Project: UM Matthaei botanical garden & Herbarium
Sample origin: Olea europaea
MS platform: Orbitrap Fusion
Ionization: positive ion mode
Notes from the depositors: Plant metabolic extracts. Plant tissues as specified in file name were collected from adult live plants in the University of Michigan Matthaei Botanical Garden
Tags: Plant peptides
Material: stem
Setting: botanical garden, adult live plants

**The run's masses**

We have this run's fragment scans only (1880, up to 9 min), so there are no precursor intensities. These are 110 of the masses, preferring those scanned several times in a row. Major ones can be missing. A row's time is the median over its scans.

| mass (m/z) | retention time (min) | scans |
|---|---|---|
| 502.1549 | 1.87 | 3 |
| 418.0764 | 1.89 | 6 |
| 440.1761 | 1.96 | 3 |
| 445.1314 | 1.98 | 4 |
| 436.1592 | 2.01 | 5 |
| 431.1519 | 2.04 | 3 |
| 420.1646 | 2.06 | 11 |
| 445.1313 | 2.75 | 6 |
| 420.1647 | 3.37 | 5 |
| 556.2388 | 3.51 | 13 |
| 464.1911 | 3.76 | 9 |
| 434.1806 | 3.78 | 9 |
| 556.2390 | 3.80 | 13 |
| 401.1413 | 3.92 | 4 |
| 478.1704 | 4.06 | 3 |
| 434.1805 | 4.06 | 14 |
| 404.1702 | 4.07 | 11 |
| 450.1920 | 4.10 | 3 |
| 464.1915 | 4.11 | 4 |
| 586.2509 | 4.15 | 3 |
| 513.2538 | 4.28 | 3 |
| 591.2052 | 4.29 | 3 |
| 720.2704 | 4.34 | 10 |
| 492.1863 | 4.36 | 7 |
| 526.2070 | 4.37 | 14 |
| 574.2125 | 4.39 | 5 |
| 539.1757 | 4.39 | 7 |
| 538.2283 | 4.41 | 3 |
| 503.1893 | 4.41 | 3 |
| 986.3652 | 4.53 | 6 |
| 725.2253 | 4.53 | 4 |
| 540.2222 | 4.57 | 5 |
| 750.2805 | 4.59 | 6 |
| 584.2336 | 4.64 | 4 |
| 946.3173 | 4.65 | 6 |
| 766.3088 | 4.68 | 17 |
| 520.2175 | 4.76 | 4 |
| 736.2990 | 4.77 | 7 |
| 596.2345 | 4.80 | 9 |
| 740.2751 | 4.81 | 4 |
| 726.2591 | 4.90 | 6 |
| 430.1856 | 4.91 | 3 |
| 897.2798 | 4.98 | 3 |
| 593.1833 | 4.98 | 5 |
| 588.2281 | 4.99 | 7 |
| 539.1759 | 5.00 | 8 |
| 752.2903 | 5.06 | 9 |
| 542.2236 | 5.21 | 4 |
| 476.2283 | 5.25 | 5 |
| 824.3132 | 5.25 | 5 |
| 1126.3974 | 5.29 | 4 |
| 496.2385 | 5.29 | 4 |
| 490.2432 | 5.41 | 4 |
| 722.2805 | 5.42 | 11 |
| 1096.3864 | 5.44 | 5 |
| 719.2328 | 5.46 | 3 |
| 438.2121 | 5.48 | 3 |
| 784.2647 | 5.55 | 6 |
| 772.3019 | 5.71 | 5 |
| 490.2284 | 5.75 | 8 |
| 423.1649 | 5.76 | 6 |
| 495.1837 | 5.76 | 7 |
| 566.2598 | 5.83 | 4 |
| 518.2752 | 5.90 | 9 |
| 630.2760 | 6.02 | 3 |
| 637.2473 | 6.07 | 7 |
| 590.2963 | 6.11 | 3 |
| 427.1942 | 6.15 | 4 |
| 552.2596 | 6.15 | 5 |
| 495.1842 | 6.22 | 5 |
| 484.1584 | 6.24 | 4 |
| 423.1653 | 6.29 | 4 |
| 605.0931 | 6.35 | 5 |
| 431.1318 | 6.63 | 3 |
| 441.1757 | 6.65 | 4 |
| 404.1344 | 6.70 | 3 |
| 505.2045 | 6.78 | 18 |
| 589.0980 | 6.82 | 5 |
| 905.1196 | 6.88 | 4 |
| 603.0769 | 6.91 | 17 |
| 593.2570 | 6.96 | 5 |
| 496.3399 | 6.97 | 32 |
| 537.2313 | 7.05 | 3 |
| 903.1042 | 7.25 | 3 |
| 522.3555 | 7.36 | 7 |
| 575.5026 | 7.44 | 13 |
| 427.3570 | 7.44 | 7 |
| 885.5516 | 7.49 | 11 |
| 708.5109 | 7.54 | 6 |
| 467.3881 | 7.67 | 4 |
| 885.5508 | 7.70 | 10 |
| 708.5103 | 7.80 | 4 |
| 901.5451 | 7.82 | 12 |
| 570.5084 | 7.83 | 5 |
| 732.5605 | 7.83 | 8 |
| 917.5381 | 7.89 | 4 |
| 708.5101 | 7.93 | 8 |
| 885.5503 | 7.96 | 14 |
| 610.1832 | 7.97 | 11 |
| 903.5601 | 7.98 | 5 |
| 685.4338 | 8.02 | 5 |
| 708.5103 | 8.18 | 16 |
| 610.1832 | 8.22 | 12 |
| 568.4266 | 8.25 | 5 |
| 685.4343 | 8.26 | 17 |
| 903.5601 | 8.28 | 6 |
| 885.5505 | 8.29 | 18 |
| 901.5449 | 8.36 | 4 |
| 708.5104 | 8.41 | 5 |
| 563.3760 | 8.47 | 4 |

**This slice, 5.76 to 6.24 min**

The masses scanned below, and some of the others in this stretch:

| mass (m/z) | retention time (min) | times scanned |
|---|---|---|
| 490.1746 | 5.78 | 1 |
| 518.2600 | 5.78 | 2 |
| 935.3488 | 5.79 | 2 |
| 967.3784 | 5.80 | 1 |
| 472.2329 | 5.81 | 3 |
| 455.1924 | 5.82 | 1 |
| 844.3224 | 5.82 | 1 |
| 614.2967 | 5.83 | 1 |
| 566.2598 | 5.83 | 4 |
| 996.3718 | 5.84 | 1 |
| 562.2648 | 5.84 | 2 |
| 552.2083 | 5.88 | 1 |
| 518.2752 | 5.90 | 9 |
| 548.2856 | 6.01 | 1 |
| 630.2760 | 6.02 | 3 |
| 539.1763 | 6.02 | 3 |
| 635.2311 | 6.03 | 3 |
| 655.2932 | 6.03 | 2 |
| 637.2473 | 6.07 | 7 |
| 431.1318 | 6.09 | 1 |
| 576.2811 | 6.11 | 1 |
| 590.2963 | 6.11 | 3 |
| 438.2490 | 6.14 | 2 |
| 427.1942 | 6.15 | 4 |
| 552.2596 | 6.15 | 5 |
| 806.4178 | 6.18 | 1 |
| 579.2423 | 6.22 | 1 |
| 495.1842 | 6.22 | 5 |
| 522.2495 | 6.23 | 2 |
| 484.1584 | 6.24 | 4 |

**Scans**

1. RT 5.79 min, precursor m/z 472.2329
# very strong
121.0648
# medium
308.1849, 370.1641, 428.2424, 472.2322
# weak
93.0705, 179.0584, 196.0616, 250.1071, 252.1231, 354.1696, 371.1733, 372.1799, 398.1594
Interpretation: Losses from the precursor: CO2 to 428.2424. Small ions: 121.0648 C8H9O+.

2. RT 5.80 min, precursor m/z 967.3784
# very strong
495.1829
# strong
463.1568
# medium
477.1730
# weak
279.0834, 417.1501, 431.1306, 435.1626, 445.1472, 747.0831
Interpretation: The ion is C44H64NaO22+. This scan alone may not settle the call. (p = 0.91).
Fragment ions:
  279.0834: C12H16NaO6+
  431.1306: C20H24NaO9+
  463.1568: C21H28NaO10+
  495.1829: C22H32NaO11+

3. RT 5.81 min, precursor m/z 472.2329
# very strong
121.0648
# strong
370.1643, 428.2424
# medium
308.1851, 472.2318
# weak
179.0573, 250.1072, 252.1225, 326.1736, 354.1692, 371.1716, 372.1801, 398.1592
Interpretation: Level 4: C26H34NO7+.
Fragment ions:
  121.0648: C8H9O+
  252.1225: C13H18NO4+
  308.1851: C17H26NO4+
  354.1692: C21H24NO4+
  370.1643: C21H24NO5+
  372.1801: C21H26NO5+
  398.1592: C22H24NO6+ loss of C4H10O
  428.2424: C25H34NO5+ loss of CO2
  472.2318: precursor

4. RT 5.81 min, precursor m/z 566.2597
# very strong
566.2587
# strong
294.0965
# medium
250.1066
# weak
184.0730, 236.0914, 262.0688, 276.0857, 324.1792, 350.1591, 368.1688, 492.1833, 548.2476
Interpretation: Tentative composition C28H40NO11+. This scan alone may not settle the call. (p = 0.88).
Fragment ions:
  236.0914: C12H14NO4+
  250.1066: C13H16NO4+
  276.0857: C14H14NO5+
  294.0965: C14H16NO6+
  350.1591: C18H24NO6+
  368.1688: C18H26NO7+
  566.2587: precursor

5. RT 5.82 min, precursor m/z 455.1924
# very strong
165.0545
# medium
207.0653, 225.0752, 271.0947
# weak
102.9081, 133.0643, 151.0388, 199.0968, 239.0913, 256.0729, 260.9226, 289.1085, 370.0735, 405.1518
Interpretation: Ranked ion formulas (unconfirmed): C23H27N4O6+ 0.74. The first would be C23H26N4O6 as [M+H]+. If C23H27N4O6+: peaks explained: 239.0913 C12H15O5+, 225.0752 C11H13O5+, 165.0545 C9H9O3+, 151.0388 C8H7O3+, 133.0643 C9H9O+.

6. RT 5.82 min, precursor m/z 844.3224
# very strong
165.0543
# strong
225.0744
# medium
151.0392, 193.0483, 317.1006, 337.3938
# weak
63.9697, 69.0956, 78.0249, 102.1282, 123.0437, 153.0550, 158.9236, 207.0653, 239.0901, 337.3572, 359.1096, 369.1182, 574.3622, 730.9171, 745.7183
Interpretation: Small ions: 153.0550 C8H9O3+, 123.0437 C7H7O2+.

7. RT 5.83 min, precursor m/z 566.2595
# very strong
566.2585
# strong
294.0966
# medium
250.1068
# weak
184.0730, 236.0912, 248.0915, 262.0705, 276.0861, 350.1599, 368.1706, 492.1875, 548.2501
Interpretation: Tentative composition C28H40NO11+. This scan alone may not settle the call. (p = 0.82).
Fragment ions:
  236.0912: C12H14NO4+
  250.1068: C13H16NO4+
  276.0861: C14H14NO5+
  294.0966: C14H16NO6+
  350.1599: C18H24NO6+
  368.1706: C18H26NO7+
  492.1875: C24H30NO10+ loss of C4H10O
  566.2585: precursor

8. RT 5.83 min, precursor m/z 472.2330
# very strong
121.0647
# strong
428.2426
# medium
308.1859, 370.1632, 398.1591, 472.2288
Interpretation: Losses from the precursor: CO2 to 428.2426. Ranked ion formulas (unconfirmed): C26H34NO7+ 0.83. If C26H34NO7+: assigned ions: 428.2426 C25H34NO5+, 398.1591 C22H24NO6+, 370.1632 C21H24NO5+, 308.1859 C17H26NO4+, 121.0647 C8H9O+.

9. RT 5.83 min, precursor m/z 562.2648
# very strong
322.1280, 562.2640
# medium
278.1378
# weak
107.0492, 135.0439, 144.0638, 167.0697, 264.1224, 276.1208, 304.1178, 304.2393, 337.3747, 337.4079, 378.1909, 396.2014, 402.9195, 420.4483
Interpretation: Ranked ion formulas (unconfirmed): C29H40NO10+ 0.65. If C29H40NO10+: fragments: 396.2014 C20H30NO7+, 378.1909 C20H28NO6+, 322.1280 C16H20NO6+, 304.1178 C16H18NO5+, 278.1378 C15H20NO4+, 264.1224 C14H18NO4+, 167.0697 C9H11O3+, 135.0439 C8H7O2+, 107.0492 C7H7O+.

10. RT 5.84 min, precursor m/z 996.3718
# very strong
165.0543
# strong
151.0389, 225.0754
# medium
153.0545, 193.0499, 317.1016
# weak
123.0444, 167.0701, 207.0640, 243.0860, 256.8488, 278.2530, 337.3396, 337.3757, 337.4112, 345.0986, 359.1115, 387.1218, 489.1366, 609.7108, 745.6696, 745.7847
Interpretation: Small ions: 153.0545 C8H9O3+, 123.0444 C7H7O2+.

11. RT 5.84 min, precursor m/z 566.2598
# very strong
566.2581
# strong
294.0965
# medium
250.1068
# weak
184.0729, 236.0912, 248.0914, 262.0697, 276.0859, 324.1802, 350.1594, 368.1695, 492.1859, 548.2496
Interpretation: Tentative composition C28H40NO11+. This scan alone may not settle the call. (p = 0.79).
Fragment ions:
  236.0912: C12H14NO4+
  250.1068: C13H16NO4+
  276.0859: C14H14NO5+
  294.0965: C14H16NO6+
  350.1594: C18H24NO6+
  368.1695: C18H26NO7+
  492.1859: C24H30NO10+ loss of C4H10O
  566.2581: precursor

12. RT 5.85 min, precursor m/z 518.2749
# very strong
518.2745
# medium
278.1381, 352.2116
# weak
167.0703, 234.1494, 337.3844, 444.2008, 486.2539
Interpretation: Tentative composition C28H40NO8+. (p = 0.62).
Fragment ions:
  167.0703: C9H11O3+
  234.1494: C14H20NO2+
  278.1381: C15H20NO4+
  352.2116: C19H30NO5+
  444.2008: C24H30NO7+ loss of C4H10O
  518.2745: precursor
Possible structures for C28H39NO8 [M+H]+ (probability):
  CCCCOCCN(CCOc1ccc(CC(OCC)C(=O)O)cc1)C(=O)Oc1cc(C)ccc1OC 0.39
  not listed 0.61

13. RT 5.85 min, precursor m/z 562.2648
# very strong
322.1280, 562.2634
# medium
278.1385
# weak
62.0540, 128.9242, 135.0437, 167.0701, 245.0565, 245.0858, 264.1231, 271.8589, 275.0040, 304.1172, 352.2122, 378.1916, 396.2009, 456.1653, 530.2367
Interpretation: Ranked ion formulas (unconfirmed): C29H40NO10+ 0.73. If C29H40NO10+: assigned ions: 530.2367 C28H36NO9+, 396.2009 C20H30NO7+, 378.1916 C20H28NO6+, 352.2122 C19H30NO5+, 322.1280 C16H20NO6+, 304.1172 C16H18NO5+, 278.1385 C15H20NO4+, 264.1231 C14H18NO4+, 245.0858 C7H17O9+, 167.0701 C9H11O3+, 135.0437 C8H7O2+.

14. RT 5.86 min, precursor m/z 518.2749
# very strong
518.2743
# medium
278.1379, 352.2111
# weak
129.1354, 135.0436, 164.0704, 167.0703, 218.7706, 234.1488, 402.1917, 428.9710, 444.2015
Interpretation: Tentative composition C28H40NO8+. (p = 0.62).
Fragment ions:
  135.0436: C8H7O2+
  164.0704: C9H10NO2+
  167.0703: C9H11O3+
  234.1488: C14H20NO2+
  278.1379: C15H20NO4+
  352.2111: C19H30NO5+
  402.1917: C22H28NO6+
  444.2015: C24H30NO7+ loss of C4H10O
  518.2743: precursor
Possible structures for C28H39NO8 [M+H]+ (probability):
  CCCCOCCN(CCOc1ccc(CC(OCC)C(=O)O)cc1)C(=O)Oc1cc(C)ccc1OC 0.39
  not listed 0.61

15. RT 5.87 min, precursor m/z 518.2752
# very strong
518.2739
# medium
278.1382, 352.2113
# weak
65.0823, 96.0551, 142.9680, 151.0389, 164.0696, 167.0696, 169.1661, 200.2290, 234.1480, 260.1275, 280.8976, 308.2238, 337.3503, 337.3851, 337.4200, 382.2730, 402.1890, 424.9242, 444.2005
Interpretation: Tentative composition C28H40NO8+. (p = 0.62).
Fragment ions:
  151.0389: C8H7O3+
  164.0696: C9H10NO2+
  167.0696: C9H11O3+
  234.1480: C14H20NO2+
  260.1275: C15H18NO3+
  278.1382: C15H20NO4+
  352.2113: C19H30NO5+
  382.2730: C25H36NO2+
  402.1890: C22H28NO6+
  444.2005: C24H30NO7+ loss of C4H10O
  518.2739: precursor
Possible structures for C28H39NO8 [M+H]+ (probability):
  CCCCOCCN(CCOc1ccc(CC(OCC)C(=O)O)cc1)C(=O)Oc1cc(C)ccc1OC 0.39
  not listed 0.61

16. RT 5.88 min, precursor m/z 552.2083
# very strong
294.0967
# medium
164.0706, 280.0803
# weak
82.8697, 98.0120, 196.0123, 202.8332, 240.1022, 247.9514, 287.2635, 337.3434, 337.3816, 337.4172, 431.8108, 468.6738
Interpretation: Tentative composition C26H34NO12+. This scan alone may not settle the call. (p = 0.53).
Fragment ions:
  164.0706: C9H10NO2+
  280.0803: C13H14NO6+
  294.0967: C14H16NO6+

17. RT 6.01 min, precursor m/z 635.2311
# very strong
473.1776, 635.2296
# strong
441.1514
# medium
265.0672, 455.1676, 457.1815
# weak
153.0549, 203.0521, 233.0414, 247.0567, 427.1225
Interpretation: C29H40NaO14+; most likely C29H40O14 as [M+Na]+. No structure assigned. (p = 0.98). Class: Prenol lipids.
Fragment ions:
  265.0672: C11H14NaO6+
  441.1514: C22H26NaO8+
  455.1676: C23H28NaO8+
  457.1815: C23H30NaO8+
  473.1776: C23H30NaO9+
  635.2296: precursor

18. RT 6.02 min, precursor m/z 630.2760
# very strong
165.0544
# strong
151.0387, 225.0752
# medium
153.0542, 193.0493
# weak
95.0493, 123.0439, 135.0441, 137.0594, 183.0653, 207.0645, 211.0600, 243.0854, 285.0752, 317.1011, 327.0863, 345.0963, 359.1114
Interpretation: Appears at about the same time as scan 17, and the two masses fit one molecule, C29H40O14, as [M+Na]+ there and [M+NH4]+ here. So this ion is probably C29H44NO14+.
Fragment ions:
  123.0439: C7H7O2+
  135.0441: C8H7O2+
  151.0387: C8H7O3+
  153.0542: C8H9O3+
  165.0544: C9H9O3+
  183.0653: C9H11O4+
  193.0493: C10H9O4+
  207.0645: C11H11O4+
  211.0600: C10H11O5+
  225.0752: C11H13O5+
  243.0854: C11H15O6+
  285.0752: C16H13O5+
  317.1011: C17H17O6+

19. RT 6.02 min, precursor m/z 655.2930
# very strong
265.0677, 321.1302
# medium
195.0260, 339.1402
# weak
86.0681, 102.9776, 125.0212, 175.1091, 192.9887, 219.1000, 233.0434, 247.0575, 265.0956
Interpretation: Tentative composition C30H48NaO14+. This scan alone may not settle the call. (p = 0.77).
Fragment ions:
  125.0212: C4H6NaO3+
  195.0260: C7H8NaO5+
  233.0434: C12H9O5+
  265.0677: C11H14NaO6+
  321.1302: C15H22NaO6+
  339.1402: C15H24NaO7+

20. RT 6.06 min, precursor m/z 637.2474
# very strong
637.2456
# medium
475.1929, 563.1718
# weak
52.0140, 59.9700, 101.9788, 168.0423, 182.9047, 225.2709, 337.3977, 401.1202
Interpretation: C29H42NaO14+; most likely C29H42O14 as [M+Na]+. No structure assigned. This scan alone may not settle the call. (p = 0.90).
Fragment ions:
  168.0423: C8H8O4+•
  401.1202: C19H22NaO8+
  475.1929: C23H32NaO9+
  563.1718: C25H32NaO13+ loss of C4H10O
  637.2456: precursor

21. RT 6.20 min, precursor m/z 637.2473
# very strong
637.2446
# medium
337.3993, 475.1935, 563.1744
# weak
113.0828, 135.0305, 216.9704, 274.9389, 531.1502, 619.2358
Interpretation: C29H42NaO14+; most likely C29H42O14 as [M+Na]+. No structure assigned. This scan alone may not settle the call. (p = 0.90).
Fragment ions:
  475.1935: C23H32NaO9+
  563.1744: C25H32NaO13+ loss of C4H10O
  619.2358: C29H40NaO13+ loss of H2O
  637.2446: precursor

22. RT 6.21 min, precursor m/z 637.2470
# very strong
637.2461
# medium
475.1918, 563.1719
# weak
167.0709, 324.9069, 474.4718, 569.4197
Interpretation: Tentative composition C29H42NaO14+. (p = 0.69).
Fragment ions:
  167.0709: C9H11O3+
  475.1918: C23H32NaO9+
  563.1719: C25H32NaO13+ loss of C4H10O
  637.2461: precursor
Possible structures for C29H42O14 [M+Na]+ (probability):
  CC(C)=CCc1cc(C(=O)OCC2OC(OC3(CO)OC(CO)C(O)C3O)C(O)C(O)C2O)cc2c1OC(C(C)(C)O)C2 0.09
  COc1cc(CCC(C)O)cc(OC)c1OC(CO)C(O)c1cc(OC)c(OC2OC(CO)C(O)C(O)C2O)c(OC)c1 0.04
  not listed 0.87

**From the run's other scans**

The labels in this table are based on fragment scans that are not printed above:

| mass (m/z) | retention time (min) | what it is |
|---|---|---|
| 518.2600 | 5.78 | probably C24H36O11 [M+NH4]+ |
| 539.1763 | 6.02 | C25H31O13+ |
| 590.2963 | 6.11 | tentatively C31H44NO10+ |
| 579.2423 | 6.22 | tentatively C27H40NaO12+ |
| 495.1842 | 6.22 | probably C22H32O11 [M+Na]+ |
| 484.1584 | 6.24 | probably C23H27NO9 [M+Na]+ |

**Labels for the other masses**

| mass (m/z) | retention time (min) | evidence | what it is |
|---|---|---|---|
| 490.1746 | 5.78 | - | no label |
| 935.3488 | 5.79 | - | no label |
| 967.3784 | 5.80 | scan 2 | probably C44H64NaO22+ |
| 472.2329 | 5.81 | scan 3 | C26H34NO7+ |
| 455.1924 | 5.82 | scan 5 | no label |
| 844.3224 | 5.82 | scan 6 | no label |
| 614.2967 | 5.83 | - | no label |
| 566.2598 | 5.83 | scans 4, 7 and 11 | tentatively C28H40NO11+ |
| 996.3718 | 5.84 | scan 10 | no label |
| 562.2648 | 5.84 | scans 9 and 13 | no label |
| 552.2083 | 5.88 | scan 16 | tentatively C26H34NO12+ |
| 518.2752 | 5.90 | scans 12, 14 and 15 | tentatively C28H40NO8+ |
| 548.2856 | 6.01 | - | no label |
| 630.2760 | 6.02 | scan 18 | probably C29H40O14 [M+NH4]+ |
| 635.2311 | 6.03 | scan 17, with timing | probably [M+Na]+ of the molecule that gives 630.2760 (C29H40O14) |
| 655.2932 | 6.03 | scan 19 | tentatively C30H48NaO14+ |
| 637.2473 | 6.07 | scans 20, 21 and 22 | probably C29H42O14 [M+Na]+ |
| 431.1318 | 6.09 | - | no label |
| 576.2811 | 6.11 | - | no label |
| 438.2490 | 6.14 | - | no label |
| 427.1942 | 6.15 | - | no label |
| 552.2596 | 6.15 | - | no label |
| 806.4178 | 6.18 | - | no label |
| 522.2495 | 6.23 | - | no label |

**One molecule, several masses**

- At 6.02 min, 2 masses probably come from one molecule, C29H40O14: 630.2760 [M+NH4]+ and 635.2311 [M+Na]+.